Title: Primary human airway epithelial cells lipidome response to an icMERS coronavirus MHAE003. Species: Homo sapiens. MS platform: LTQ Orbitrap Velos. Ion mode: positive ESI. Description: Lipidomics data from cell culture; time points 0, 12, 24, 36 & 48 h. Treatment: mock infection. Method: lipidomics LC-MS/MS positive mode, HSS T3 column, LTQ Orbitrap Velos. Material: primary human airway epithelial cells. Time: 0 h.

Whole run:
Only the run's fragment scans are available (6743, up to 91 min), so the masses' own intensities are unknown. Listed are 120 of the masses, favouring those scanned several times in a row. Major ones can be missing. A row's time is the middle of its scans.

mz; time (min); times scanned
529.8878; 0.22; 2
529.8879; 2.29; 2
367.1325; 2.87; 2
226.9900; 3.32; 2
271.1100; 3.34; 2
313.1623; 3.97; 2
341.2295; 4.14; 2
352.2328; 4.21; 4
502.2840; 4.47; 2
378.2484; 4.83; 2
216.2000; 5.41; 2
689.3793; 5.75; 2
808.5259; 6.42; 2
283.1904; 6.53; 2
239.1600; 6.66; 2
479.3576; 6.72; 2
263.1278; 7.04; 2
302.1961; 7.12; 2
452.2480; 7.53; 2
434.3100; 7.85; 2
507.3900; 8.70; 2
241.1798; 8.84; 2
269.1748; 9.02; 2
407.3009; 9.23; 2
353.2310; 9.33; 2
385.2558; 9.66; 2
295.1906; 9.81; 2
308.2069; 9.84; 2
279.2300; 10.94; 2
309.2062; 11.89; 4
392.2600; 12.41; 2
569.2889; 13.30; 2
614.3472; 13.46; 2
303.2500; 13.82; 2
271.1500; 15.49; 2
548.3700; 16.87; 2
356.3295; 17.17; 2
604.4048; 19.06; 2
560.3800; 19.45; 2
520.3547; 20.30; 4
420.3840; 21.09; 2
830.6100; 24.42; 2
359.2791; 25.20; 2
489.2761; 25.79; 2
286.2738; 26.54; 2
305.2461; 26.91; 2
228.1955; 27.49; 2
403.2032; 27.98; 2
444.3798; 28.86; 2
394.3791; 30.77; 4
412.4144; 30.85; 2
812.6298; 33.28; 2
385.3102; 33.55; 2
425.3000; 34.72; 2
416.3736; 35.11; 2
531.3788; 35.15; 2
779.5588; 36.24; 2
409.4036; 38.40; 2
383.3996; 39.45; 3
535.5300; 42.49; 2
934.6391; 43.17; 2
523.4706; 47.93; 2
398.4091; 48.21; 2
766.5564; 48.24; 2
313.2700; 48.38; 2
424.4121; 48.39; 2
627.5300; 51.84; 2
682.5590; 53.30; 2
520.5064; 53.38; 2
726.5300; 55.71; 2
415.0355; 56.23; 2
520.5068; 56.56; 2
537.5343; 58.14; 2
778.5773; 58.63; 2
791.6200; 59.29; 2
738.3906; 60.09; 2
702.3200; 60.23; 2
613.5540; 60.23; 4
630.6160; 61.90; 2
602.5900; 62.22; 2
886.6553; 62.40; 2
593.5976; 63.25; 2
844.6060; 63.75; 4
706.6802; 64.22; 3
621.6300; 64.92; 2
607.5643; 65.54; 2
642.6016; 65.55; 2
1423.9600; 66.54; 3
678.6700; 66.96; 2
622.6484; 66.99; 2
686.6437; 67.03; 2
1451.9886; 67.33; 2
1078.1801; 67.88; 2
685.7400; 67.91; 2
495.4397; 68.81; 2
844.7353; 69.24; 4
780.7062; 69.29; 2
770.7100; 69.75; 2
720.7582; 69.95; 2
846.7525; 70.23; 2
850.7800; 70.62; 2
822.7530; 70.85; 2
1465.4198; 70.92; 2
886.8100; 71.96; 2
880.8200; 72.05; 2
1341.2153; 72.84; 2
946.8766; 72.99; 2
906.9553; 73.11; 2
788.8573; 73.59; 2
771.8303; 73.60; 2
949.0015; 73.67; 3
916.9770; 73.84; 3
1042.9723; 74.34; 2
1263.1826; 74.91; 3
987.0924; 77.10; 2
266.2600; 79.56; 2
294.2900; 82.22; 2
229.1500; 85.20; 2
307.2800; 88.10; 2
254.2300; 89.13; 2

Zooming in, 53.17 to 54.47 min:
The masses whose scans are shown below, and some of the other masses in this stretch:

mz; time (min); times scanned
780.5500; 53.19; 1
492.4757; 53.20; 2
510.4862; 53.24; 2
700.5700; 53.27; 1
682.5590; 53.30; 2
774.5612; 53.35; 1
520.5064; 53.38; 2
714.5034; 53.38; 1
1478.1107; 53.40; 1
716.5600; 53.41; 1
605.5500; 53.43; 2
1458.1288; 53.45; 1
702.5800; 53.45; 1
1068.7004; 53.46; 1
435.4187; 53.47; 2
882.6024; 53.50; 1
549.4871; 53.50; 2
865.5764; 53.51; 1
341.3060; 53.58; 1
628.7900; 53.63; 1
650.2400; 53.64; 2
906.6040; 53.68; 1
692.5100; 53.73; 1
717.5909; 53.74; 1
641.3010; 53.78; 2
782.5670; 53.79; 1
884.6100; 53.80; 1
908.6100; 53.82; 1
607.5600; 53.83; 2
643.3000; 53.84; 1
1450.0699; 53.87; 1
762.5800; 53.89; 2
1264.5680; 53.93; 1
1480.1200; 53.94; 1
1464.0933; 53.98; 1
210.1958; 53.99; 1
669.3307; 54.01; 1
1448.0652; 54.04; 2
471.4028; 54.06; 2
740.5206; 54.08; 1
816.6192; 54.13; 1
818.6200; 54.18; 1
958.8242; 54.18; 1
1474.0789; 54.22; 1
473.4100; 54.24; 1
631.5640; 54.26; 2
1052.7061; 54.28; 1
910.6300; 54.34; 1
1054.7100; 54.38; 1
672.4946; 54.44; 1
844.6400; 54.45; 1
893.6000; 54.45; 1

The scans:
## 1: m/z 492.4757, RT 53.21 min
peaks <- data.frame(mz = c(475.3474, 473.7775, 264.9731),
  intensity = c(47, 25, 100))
The ion is C32H62NO2+. This scan alone may not settle the call. Some main peaks are unassigned, so the spectrum may be mixed.

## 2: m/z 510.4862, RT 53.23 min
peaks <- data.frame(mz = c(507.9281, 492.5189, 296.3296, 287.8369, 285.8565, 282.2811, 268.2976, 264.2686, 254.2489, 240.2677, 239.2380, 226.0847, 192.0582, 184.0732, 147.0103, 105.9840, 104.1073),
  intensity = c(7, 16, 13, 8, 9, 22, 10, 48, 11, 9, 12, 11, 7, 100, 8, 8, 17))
Cer 18:1;O2/14:0, C32H63NO3, [M+H]+; ceramide by its class-specific fragments.
Assigned peaks: 239.2380 C16H31O+; 240.2677 C16H34N+; 254.2489 C16H32NO+; 264.2686 C18H34N+; 296.3296 C20H42N+

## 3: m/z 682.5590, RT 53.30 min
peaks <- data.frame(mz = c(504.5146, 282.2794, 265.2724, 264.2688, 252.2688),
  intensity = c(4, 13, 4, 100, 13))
A weak lead: HexCer 34:1;O2, C40H77NO8, [M+H-H2O]+. Estimated probability 0.60.
Assigned peaks: 252.2688 C17H34N+; 264.2688 C18H34N+; 282.2794 C18H36NO+; 504.5146 C34H66NO+ loss of C6H10O6

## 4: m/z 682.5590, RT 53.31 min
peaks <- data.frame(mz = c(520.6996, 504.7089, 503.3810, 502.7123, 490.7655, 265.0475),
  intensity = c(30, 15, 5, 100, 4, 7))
Reads as inorganic or metal-containing ion. Estimated probability 0.80.

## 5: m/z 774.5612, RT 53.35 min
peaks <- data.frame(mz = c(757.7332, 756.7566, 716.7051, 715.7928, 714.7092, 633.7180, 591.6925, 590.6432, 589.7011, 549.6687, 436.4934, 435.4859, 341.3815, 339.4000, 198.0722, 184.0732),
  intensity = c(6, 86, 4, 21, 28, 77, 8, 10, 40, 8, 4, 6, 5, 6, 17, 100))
Likely the lipid PC 34:2;O (C42H80NO9P, [M+H]+). Some main peaks are unassigned, so the spectrum may be mixed.

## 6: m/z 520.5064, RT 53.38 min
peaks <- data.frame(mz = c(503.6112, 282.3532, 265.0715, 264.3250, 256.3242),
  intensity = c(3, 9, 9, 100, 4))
The ion is C34H66NO2+. This scan alone may not settle the call. Some main peaks are unassigned, so the spectrum may be mixed.

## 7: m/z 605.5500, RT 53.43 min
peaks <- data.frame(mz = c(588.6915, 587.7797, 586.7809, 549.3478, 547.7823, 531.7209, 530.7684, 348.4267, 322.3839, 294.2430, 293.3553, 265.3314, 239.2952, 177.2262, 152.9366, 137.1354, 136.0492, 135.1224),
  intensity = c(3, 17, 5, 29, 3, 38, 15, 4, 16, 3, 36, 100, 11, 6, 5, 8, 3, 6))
The ion is C39H73O4+. This scan alone may not settle the call.

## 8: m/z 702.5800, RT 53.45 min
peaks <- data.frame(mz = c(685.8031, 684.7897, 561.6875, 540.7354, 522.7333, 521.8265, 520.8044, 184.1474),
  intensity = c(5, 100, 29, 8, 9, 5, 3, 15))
Ion formula probably C40H78NO8+. What was isolated is the M+2 isotope of that ion.

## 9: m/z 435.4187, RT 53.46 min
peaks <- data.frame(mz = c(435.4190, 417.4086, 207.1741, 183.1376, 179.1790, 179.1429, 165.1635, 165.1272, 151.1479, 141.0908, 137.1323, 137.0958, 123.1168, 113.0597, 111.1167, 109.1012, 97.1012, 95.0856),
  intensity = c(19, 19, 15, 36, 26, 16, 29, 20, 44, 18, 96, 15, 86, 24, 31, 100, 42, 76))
The ion is C29H55O2+. Estimated probability 0.93.
Assigned peaks: 95.0856 C7H11+; 97.1012 C7H13+; 109.1012 C8H13+; 111.1167 C8H15+; 113.0597 C6H9O2+; 123.1168 C9H15+; 137.0958 C9H13O+; 137.1323 C10H17+; 141.0908 C8H13O2+; 151.1479 C11H19+; 165.1272 C11H17O+; 165.1635 C12H21+; 179.1429 C12H19O+; 179.1790 C13H23+; 183.1376 C11H19O2+; 207.1741 C14H23O+; 417.4086 C29H53O+ loss of H2O; 435.4190 C29H55O2+ precursor

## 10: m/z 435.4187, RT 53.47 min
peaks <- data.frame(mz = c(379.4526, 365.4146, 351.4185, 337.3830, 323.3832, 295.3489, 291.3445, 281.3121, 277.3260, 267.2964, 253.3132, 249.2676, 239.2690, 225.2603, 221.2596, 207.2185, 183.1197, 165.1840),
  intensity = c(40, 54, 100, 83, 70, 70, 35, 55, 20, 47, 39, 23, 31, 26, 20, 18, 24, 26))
The ion is C29H55O2+. This scan alone may not settle the call. Some main peaks are unassigned, so the spectrum may be mixed.

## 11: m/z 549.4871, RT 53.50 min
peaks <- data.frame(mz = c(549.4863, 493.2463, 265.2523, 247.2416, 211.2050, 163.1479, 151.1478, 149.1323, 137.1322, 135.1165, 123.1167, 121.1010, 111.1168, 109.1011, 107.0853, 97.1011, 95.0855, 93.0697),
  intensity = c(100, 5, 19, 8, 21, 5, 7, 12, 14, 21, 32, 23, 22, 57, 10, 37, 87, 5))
C35H65O4+; most likely C35H66O5 as [M+H-H2O]+. No structure assigned. Estimated probability 0.90. Class: Glycerolipids.
Assigned peaks: 93.0697 C7H9+; 95.0855 C7H11+; 97.1011 C7H13+; 107.0853 C8H11+; 109.1011 C8H13+; 111.1168 C8H15+; 121.1010 C9H13+; 123.1167 C9H15+; 135.1165 C10H15+; 137.1322 C10H17+; 149.1323 C11H17+; 151.1478 C11H19+; 163.1479 C12H19+; 211.2050 C14H27O+; 247.2416 C18H31+; 265.2523 C18H33O+; 549.4863 C35H65O4+ precursor

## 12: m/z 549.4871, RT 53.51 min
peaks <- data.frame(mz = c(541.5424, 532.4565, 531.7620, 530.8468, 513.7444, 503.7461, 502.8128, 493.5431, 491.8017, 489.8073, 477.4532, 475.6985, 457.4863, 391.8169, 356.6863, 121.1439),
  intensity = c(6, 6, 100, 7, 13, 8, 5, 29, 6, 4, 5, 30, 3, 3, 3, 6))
The ion is C35H65O4+. This scan alone may not settle the call.

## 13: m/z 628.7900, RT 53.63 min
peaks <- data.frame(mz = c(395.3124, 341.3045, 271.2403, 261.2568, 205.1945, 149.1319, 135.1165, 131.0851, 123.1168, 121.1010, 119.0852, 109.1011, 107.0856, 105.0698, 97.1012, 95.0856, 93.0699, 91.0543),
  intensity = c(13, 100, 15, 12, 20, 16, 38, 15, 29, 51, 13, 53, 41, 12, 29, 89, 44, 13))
By mass alone: 149.1319 C11H17+, 135.1165 C10H15+, 131.0851 C10H11+, 123.1168 C9H15+, 121.1010 C9H13+, 119.0852 C9H11+, 109.1011 C8H13+, 107.0856 C8H11+, 105.0698 C8H9+, 97.1012 C7H13+, 95.0856 C7H11+, 93.0699 C7H9+, 91.0543 C7H7+. No confident formula. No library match.

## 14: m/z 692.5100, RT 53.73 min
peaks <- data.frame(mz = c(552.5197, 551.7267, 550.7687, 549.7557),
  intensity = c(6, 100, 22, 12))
Reads as inorganic or metal-containing ion. Estimated probability 0.65.

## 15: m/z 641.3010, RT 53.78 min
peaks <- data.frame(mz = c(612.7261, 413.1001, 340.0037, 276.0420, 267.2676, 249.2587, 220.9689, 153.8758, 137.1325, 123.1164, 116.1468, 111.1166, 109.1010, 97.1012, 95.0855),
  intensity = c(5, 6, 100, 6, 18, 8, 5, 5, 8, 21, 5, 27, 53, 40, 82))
By mass alone: 137.1325 C10H17+, 123.1164 C9H15+, 111.1166 C8H15+, 109.1010 C8H13+, 97.1012 C7H13+, 95.0855 C7H11+. No confident formula. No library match.

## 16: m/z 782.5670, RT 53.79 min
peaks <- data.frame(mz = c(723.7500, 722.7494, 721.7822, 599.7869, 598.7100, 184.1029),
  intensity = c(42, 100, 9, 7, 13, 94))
Ion formula probably C44H81NO8P+. Some main peaks are unassigned, so the spectrum may be mixed.

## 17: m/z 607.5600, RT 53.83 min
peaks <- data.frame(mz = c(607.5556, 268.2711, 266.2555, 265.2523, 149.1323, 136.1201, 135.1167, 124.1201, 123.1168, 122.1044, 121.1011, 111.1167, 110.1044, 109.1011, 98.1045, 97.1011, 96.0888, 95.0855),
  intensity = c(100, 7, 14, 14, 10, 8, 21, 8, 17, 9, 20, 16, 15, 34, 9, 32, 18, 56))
By mass alone: 149.1323 C11H17+, 135.1167 C10H15+, 123.1168 C9H15+, 121.1011 C9H13+, 111.1167 C8H15+, 109.1011 C8H13+, 97.1011 C7H13+, 95.0855 C7H11+. No confident formula. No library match.

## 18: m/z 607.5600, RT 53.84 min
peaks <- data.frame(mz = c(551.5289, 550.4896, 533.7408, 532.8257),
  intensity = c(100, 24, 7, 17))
Reads as inorganic or metal-containing ion. Estimated probability 0.65.

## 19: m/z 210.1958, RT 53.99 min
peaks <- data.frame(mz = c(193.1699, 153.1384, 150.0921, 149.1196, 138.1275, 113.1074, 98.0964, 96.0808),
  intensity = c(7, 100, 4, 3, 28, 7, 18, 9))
C12H24N3+; most likely C12H23N3 as [M+H]+. No structure assigned. Estimated probability 0.85.
Assigned peaks: 96.0808 C6H10N+ loss of C6H14N2; 98.0964 C6H12N+ loss of C6H12N2; 113.1074 C6H13N2+ loss of C6H11N; 138.1275 C9H16N+ loss of C3H8N2; 153.1384 C9H17N2+ loss of C3H7N; 193.1699 C12H21N2+ loss of NH3

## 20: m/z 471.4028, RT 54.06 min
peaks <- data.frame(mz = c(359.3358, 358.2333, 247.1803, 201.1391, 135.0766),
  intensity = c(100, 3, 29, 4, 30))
Ion formula probably C28H55O5+. This scan alone may not settle the call. Some main peaks are unassigned, so the spectrum may be mixed.

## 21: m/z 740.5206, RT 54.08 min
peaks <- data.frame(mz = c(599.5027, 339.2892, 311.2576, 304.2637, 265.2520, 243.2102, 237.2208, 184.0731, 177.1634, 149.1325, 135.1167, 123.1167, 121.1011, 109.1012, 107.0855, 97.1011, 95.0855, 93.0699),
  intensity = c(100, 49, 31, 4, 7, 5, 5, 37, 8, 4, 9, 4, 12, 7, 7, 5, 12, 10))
The ion is C41H75NO8P+. Estimated probability 1.00. Class: Glycerophospholipids.
Assigned peaks: 93.0699 C7H9+; 95.0855 C7H11+; 97.1011 C7H13+; 107.0855 C8H11+; 109.1012 C8H13+; 121.1011 C9H13+; 123.1167 C9H15+; 135.1167 C10H15+; 149.1325 C11H17+; 177.1634 C13H21+; 184.0731 C5H15NO4P+; 237.2208 C16H29O+; 243.2102 C18H27+; 265.2520 C18H33O+; 304.2637 C20H34NO+; 311.2576 C19H35O3+; 339.2892 C21H39O3+; 599.5027 C39H67O4+ loss of C2H8NO4P

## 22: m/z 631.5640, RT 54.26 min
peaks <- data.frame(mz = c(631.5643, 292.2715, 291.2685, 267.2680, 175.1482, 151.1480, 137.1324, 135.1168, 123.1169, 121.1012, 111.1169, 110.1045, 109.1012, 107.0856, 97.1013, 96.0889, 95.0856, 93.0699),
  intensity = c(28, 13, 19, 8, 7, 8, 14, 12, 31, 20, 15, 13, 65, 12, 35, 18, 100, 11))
Ion formula probably C41H75O4+.
Assigned peaks: 93.0699 C7H9+; 95.0856 C7H11+; 97.1013 C7H13+; 107.0856 C8H11+; 109.1012 C8H13+; 111.1169 C8H15+; 121.1012 C9H13+; 123.1169 C9H15+; 135.1168 C10H15+; 137.1324 C10H17+; 151.1480 C11H19+; 175.1482 C13H19+; 267.2680 C18H35O+; 291.2685 C20H35O+; 631.5643 C41H75O4+ precursor

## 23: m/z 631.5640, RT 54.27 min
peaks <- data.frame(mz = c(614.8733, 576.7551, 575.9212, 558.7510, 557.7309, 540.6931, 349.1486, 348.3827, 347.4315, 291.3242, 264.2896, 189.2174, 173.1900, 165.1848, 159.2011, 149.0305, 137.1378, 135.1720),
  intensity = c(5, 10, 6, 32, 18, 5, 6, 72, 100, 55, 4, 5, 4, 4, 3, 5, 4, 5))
The ion is C41H75O4+. This scan alone may not settle the call.

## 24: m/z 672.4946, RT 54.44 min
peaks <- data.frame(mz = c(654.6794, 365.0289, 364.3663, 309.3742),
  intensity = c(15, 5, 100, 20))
The ion is C37H71NO7P+. This scan alone may not settle the call. Some main peaks are unassigned, so the spectrum may be mixed.

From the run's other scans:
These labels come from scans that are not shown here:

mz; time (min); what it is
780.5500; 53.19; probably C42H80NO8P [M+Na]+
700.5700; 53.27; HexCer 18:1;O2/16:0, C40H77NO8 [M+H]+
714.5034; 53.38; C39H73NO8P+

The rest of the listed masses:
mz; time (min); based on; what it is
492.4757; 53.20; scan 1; probably C32H62NO2+ (the spectrum may be mixed)
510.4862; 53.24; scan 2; Cer 18:1;O2/14:0, C32H63NO3 [M+H]+
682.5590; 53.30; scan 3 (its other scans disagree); tentatively HexCer 34:1;O2, C40H77NO8 [M+H-H2O]+
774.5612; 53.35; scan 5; likely PC 34:2;O, C42H80NO9P [M+H]+ (the spectrum may be mixed)
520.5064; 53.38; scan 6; probably C34H66NO2+ (the spectrum may be mixed)
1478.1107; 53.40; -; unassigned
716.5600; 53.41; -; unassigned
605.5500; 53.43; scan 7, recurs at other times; probably C39H73O4+ (perhaps background, or a peak's tail)
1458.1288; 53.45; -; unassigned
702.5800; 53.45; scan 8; perhaps an isotope peak of C40H78NO8+
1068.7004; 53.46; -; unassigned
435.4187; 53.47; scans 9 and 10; C29H55O2+
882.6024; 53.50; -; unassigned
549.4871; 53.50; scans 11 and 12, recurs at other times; probably C35H66O5 [M+H-H2O]+ (perhaps background, or a peak's tail)
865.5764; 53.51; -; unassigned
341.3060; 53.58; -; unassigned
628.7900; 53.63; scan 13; unassigned
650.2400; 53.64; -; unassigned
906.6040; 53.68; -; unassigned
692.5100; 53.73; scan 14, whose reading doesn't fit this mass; unassigned
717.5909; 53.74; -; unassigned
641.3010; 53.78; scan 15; unassigned
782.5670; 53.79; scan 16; tentatively C44H81NO8P+ (the spectrum may be mixed)
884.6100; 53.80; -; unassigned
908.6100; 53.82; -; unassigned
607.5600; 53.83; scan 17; unassigned
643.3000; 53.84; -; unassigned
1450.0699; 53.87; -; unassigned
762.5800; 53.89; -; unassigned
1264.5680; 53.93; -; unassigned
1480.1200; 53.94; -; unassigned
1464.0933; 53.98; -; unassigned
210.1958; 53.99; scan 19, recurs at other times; probably C12H23N3 [M+H]+ (perhaps background, or a peak's tail)
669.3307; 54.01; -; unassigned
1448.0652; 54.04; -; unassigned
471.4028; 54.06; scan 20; tentatively C28H55O5+ (the spectrum may be mixed)
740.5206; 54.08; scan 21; C41H75NO8P+
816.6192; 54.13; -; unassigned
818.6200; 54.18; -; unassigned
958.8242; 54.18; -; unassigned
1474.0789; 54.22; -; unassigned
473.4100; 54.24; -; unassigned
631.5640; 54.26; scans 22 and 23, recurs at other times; tentatively C41H75O4+ (perhaps background, or a peak's tail)
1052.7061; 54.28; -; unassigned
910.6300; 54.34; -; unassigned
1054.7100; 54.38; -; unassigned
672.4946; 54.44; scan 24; probably C37H71NO7P+ (the spectrum may be mixed)
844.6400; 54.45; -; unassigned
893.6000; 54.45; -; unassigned